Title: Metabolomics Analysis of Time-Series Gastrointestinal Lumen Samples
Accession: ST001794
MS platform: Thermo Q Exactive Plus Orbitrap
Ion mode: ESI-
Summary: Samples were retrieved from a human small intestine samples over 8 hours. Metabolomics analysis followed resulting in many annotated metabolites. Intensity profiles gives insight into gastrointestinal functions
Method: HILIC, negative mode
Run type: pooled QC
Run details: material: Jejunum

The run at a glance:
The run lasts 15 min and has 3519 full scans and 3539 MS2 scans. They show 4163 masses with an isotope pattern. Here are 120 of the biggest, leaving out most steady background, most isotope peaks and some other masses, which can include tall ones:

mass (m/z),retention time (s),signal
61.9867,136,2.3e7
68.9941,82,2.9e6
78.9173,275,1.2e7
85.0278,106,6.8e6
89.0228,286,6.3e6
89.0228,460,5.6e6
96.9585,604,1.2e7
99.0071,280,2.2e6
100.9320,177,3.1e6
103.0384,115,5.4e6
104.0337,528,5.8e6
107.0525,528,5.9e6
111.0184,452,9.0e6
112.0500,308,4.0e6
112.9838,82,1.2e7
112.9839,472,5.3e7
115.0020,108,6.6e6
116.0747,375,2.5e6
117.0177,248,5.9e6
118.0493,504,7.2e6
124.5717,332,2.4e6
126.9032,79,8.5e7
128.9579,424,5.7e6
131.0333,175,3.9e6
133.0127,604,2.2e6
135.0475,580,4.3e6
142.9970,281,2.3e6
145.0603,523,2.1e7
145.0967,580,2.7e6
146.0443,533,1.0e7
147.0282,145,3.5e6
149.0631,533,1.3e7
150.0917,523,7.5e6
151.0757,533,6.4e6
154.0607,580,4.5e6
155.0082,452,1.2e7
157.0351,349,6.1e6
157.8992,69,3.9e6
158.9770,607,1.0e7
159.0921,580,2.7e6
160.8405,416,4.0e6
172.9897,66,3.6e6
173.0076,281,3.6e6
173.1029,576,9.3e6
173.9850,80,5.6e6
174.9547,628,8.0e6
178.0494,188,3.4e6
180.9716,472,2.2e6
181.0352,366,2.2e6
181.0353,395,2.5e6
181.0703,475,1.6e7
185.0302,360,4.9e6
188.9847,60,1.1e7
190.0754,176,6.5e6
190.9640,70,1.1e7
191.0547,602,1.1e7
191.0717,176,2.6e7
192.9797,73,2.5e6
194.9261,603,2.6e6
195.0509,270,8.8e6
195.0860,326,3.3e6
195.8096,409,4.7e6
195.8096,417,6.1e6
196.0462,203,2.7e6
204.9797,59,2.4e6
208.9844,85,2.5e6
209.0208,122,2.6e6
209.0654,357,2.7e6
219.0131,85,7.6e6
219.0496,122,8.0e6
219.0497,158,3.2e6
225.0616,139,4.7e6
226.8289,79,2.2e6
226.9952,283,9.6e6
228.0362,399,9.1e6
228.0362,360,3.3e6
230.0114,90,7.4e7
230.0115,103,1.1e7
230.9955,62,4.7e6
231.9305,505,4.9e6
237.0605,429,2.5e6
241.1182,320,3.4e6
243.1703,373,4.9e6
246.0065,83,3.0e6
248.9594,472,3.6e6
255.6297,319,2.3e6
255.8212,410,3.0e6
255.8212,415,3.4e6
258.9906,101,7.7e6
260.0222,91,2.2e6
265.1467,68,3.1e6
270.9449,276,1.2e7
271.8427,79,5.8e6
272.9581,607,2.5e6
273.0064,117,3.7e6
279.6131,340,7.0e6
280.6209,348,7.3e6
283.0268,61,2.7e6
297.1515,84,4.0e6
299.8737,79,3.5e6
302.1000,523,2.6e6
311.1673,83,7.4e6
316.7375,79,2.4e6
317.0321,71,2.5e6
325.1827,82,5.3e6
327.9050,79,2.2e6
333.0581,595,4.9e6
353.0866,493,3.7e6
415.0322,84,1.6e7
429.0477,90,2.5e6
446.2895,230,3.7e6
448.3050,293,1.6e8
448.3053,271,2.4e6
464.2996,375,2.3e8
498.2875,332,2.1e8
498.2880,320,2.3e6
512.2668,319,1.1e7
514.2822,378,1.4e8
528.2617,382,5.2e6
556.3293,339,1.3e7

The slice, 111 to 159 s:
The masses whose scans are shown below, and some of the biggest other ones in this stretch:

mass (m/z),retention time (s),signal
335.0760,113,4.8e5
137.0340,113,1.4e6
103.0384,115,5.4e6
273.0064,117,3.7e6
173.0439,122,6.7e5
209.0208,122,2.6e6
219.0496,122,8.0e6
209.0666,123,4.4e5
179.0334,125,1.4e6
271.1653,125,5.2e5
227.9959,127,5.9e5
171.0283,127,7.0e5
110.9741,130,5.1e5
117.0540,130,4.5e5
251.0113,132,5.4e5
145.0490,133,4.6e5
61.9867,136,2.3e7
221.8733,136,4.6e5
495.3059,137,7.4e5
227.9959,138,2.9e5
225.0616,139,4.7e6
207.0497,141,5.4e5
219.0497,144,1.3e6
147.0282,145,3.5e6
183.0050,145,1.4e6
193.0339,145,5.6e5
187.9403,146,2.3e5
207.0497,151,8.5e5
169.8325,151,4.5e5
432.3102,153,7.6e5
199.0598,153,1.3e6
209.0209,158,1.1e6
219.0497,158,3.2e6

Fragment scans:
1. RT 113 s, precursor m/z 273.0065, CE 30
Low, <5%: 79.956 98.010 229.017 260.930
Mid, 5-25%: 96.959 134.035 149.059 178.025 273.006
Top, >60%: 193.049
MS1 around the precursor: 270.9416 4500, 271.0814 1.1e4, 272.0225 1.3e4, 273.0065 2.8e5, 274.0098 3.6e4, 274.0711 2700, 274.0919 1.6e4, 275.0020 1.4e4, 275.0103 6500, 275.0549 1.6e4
C10H9O7S-; most likely C10H10O7S as [M-H]-. No structure assigned. (p = 1.00). Likely class: Cinnamic acids and derivatives.
Ranked candidates for C10H10O7S [M-H]-: ferulic acid 4-sulfate, COc1cc(C=CC(=O)O)ccc1OS(=O)(=O)O: 48%; Isoferulic acid 3-sulfate, COc1ccc(C=CC(=O)O)cc1OS(=O)(=O)O: 9%; other: 43%
Peak assignments: m/z 96.959 HO4S-; m/z 149.059 C9H9O2-; m/z 193.049 C10H9O4- (SO3 lost); m/z 273.006 C10H9O7S- precursor

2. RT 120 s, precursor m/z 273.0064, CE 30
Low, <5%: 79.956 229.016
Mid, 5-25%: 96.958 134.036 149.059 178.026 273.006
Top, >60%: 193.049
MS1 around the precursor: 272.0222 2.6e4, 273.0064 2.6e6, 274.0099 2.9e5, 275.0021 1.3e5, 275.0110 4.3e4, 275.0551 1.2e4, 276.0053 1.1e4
C10H9O7S-; most likely C10H10O7S as [M-H]-. No structure assigned. (p = 1.00). Likely class: Cinnamic acids and derivatives.
Ranked candidates for C10H10O7S [M-H]-: ferulic acid 4-sulfate, COc1cc(C=CC(=O)O)ccc1OS(=O)(=O)O: 48%; Isoferulic acid 3-sulfate, COc1ccc(C=CC(=O)O)cc1OS(=O)(=O)O: 9%; other: 43%
Peak assignments: m/z 96.958 HO4S-; m/z 149.059 C9H9O2-; m/z 193.049 C10H9O4- (SO3 lost); m/z 273.006 C10H9O7S- precursor

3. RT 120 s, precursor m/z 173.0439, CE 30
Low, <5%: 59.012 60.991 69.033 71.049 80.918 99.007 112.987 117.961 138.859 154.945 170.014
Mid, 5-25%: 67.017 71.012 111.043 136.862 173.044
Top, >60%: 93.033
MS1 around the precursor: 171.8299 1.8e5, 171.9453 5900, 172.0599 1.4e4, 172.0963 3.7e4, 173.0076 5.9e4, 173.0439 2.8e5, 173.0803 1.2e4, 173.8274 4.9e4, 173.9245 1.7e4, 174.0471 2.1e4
The ion is C7H9O5-. (p = 1.00).
Peak assignments: m/z 67.017 C4H3O-; m/z 71.012 C3H3O2-; m/z 93.033 C6H5O- (CH4O4 lost); m/z 111.043 C6H7O2- (CH2O3 lost); m/z 173.044 C7H9O5- precursor

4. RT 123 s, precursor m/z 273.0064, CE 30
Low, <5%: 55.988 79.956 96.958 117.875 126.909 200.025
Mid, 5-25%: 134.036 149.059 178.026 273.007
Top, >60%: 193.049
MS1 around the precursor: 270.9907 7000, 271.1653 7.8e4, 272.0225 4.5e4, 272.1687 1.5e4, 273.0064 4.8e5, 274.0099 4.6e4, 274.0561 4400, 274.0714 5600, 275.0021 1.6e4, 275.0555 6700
C10H9O7S-; most likely C10H10O7S as [M-H]-. No structure assigned. (p = 1.00). Likely class: Cinnamic acids and derivatives.
Ranked candidates for C10H10O7S [M-H]-: ferulic acid 4-sulfate, COc1cc(C=CC(=O)O)ccc1OS(=O)(=O)O: 48%; Isoferulic acid 3-sulfate, COc1ccc(C=CC(=O)O)cc1OS(=O)(=O)O: 9%; other: 43%
Peak assignments: m/z 96.958 HO4S-; m/z 149.059 C9H9O2-; m/z 193.049 C10H9O4- (SO3 lost); m/z 273.007 C10H9O7S- precursor

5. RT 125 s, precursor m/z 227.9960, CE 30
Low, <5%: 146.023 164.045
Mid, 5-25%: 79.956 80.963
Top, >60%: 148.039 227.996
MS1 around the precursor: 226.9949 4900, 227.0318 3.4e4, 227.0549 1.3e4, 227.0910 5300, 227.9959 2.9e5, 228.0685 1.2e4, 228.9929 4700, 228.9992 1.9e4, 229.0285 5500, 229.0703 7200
C8H6NO5S-; most likely C8H7NO5S as [M-H]-. No structure assigned. (p = 1.00).
Ranked candidates for C8H7NO5S [M-H]-: (2-oxo-1,3-dihydroindol-5-yl) hydrogen sulfate, O=C1Cc2cc(OS(=O)(=O)O)ccc2N1: 24%; (5-hydroxy-1H-indol-6-yl) hydrogen sulfate, O=S(=O)(O)Oc1cc2[nH]ccc2cc1O: 6%; 5,6-dihydroxyindole-1-sulfonic acid, O=S(=O)(O)n1ccc2cc(O)c(O)cc21: 5%; other: 65%
Peak assignments: m/z 80.963 HO3S-; m/z 148.039 C8H6NO2- (SO3 lost); m/z 227.996 C8H6NO5S- precursor

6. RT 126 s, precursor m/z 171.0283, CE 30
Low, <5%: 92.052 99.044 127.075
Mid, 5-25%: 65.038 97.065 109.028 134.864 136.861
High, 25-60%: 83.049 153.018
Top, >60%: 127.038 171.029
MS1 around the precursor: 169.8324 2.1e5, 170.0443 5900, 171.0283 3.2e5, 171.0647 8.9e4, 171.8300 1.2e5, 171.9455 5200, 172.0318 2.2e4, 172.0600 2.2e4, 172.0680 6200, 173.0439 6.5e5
C7H7O5-; most likely C7H8O5 as [M-H]-. No structure assigned. (p = 0.89).
Ranked candidates for C7H8O5 [M-H]-: 3,4,5-trihydroxycyclohexa-1,3-diene-1-carboxylic acid, O=C(O)C1=CC(O)=C(O)C(O)C1: 7%; 3,4-dihydroxy-5-oxocyclohex-3-ene-1-carboxylic acid, O=C1CC(C(=O)O)CC(O)=C1O: 7%; 3-dehydroshikimate, O=C(O)C1=CC(=O)C(O)C(O)C1: 5%; other: 81%
Peak assignments: m/z 65.038 C5H5-; m/z 83.049 C5H7O- (C2O4 lost); m/z 109.028 C6H5O2- (CH2O3 lost); m/z 127.038 C6H7O3- (CO2 lost); m/z 153.018 C7H5O4- (H2O lost); m/z 171.029 C7H7O5- precursor

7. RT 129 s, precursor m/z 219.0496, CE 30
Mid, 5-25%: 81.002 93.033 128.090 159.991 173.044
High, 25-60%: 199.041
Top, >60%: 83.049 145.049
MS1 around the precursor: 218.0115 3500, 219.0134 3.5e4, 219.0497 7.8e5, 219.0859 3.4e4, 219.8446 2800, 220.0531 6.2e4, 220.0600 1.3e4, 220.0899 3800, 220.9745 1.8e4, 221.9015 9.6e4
Elutes with scan 3, and together they fit one molecule, C7H10O5, as [M-H]- there and [M+HCOO]- here. The ion is then C8H11O7-.
Peak assignments: m/z 83.049 C5H7O-; m/z 93.033 C6H5O-; m/z 145.049 C6H9O4- (C2H2O3 lost); m/z 173.044 C7H9O5- (CH2O2 lost)

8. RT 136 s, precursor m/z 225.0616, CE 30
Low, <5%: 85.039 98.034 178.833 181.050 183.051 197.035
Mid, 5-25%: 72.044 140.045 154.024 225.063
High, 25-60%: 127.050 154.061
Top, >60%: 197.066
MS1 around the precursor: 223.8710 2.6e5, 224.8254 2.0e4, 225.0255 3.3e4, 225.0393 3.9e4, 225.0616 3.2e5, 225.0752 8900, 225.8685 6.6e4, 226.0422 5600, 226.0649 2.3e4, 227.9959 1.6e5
The ion is C8H9N4O4-. (p = 1.00). Likely class: Organonitrogen compounds.
Peak assignments: m/z 72.044 C3H6NO-; m/z 127.050 C5H7N2O2- (C3H2N2O2 lost); m/z 140.045 C5H6N3O2- (C3H3NO2 lost); m/z 154.024 C5H4N3O3- (C3H5NO lost); m/z 154.061 C6H8N3O2- (C2HNO2 lost); m/z 197.066 C7H9N4O3- (CO lost); m/z 225.063 C8H9N4O4- precursor

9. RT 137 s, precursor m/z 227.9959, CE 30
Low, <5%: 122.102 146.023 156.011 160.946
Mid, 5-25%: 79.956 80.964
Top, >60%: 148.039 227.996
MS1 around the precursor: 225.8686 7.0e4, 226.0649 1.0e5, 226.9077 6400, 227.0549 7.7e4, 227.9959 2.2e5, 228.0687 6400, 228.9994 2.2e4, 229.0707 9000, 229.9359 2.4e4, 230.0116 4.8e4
C8H6NO5S-; most likely C8H7NO5S as [M-H]-. No structure assigned. (p = 1.00).
Ranked candidates for C8H7NO5S [M-H]-: (2-oxo-1,3-dihydroindol-5-yl) hydrogen sulfate, O=C1Cc2cc(OS(=O)(=O)O)ccc2N1: 24%; (5-hydroxy-1H-indol-6-yl) hydrogen sulfate, O=S(=O)(O)Oc1cc2[nH]ccc2cc1O: 6%; 5,6-dihydroxyindole-1-sulfonic acid, O=S(=O)(O)n1ccc2cc(O)c(O)cc21: 5%; other: 65%
Peak assignments: m/z 80.964 HO3S-; m/z 148.039 C8H6NO2- (SO3 lost); m/z 227.996 C8H6NO5S- precursor

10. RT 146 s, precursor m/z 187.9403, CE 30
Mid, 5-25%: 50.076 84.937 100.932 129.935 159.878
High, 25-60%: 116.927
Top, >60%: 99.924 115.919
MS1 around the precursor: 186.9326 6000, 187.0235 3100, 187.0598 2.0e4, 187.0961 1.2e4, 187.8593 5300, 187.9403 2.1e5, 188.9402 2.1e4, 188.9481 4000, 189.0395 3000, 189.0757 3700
Reads as inorganic or metal-containing ion. (p = 0.80)

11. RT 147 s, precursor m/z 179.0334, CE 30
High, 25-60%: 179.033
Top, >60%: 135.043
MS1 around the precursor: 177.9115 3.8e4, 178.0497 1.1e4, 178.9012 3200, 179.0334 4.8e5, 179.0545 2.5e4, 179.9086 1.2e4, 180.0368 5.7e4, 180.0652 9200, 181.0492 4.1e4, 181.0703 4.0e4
C9H7O4-; most likely C9H8O4 as [M-H]-. No structure assigned. A better scan would help confirm this. (p = 0.91).
Ranked candidates for C9H8O4 [M-H]-: Caffeic acid, O=C(O)C=Cc1ccc(O)c(O)c1: 31%; Umbellic acid, O=C(O)C=Cc1ccc(O)cc1O: 5%; 2,5-Dihydroxycinnamic acid, O=C(O)C=Cc1cc(O)ccc1O: 3%; 2,3-Dihydroxycinnamic acid, O=C(O)C=Cc1cccc(O)c1O: 3%; other: 58%
Peak assignments: m/z 135.043 C8H7O2- (CO2 lost); m/z 179.033 C9H7O4- precursor

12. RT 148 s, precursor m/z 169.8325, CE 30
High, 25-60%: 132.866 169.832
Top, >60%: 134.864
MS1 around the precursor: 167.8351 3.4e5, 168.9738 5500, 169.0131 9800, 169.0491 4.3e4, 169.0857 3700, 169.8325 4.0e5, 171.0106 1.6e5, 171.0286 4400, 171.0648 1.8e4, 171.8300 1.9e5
Reads as inorganic or metal-containing ion. A better scan would help confirm this. (p = 0.78)

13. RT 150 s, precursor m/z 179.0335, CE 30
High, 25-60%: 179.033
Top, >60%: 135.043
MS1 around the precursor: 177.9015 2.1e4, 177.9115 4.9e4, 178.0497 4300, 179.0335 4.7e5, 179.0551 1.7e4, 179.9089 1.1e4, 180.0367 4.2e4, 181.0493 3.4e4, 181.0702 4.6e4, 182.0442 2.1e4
C9H7O4-; most likely C9H8O4 as [M-H]-. No structure assigned. A better scan would help confirm this. (p = 0.84).
Ranked candidates for C9H8O4 [M-H]-: Caffeic acid, O=C(O)C=Cc1ccc(O)c(O)c1: 28%; COC(=O)c1ccc(C(=O)O)cc1: 3%; other: 69%
Peak assignments: m/z 135.043 C8H7O2- (CO2 lost); m/z 179.033 C9H7O4- precursor

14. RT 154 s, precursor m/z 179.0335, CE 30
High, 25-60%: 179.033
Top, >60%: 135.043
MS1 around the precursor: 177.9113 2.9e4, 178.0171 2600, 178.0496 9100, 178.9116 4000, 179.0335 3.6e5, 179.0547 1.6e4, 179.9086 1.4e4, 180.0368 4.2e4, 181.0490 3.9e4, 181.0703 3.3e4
C9H7O4-; most likely C9H8O4 as [M-H]-. No structure assigned. A better scan would help confirm this. (p = 0.84).
Ranked candidates for C9H8O4 [M-H]-: Caffeic acid, O=C(O)C=Cc1ccc(O)c(O)c1: 28%; COC(=O)c1ccc(C(=O)O)cc1: 3%; other: 69%
Peak assignments: m/z 135.043 C8H7O2- (CO2 lost); m/z 179.033 C9H7O4- precursor

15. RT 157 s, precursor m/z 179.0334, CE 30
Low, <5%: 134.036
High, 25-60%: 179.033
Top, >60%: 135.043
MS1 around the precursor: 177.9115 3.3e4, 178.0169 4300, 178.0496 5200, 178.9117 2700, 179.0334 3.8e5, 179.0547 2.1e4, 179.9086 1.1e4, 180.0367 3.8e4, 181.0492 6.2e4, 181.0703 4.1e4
Tentative composition C9H7O4-. (p = 0.73).
Ranked candidates for C9H8O4 [M-H]-: Caffeic acid, O=C(O)C=Cc1ccc(O)c(O)c1: 14%; other: 86%
Peak assignments: m/z 135.043 C8H7O2- (CO2 lost); m/z 179.033 C9H7O4- precursor

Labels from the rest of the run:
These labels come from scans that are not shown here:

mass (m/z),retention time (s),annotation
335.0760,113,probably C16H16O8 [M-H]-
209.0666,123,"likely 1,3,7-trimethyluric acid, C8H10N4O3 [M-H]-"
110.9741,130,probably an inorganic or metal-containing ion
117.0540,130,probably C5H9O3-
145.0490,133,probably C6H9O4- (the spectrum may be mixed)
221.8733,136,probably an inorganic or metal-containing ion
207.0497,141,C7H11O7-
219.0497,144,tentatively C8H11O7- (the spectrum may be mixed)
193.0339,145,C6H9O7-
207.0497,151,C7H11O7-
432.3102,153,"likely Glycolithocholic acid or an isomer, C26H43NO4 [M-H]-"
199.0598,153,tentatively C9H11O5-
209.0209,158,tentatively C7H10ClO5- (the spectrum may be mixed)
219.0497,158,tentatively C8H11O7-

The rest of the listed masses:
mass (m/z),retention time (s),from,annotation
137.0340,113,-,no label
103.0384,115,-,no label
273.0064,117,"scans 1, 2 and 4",probably C10H10O7S [M-H]-
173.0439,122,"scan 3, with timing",probably [M-H]- of the molecule that gives 219.0496 (tentatively C7H10O5)
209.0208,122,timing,probably [M+Cl]- of the molecule that gives 219.0496 (tentatively C7H10O5)
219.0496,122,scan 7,"tentatively C8H11O7-, which with 173.0439 and 209.0208 fits [M+HCOO]- of C7H10O5"
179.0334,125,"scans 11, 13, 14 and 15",probably C9H8O4 [M-H]-
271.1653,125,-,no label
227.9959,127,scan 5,probably C8H7NO5S [M-H]-
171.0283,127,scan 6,probably C7H8O5 [M-H]-
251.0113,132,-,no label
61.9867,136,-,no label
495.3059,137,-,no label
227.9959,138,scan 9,probably C8H7NO5S [M-H]-
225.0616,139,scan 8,C8H9N4O4-
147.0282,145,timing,probably [M-H]- of the molecule that gives 193.0339 (C5H8O5)
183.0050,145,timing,probably [M+Cl]- of the molecule that gives 193.0339 (C5H8O5)
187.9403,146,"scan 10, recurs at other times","probably an inorganic or metal-containing ion (perhaps background, or a peak's tail)"
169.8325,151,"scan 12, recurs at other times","probably an inorganic or metal-containing ion (perhaps background, or a peak's tail)"

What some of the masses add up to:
- At 122 s, 3 masses probably come from one molecule, C7H10O5: 219.0496 [M+HCOO]-, 173.0439 [M-H]- and 209.0208 [M+Cl]-.
- At 145 s, 3 masses probably come from one molecule, C5H8O5: 193.0339 [M+HCOO]-, 147.0282 [M-H]- and 183.0050 [M+Cl]-.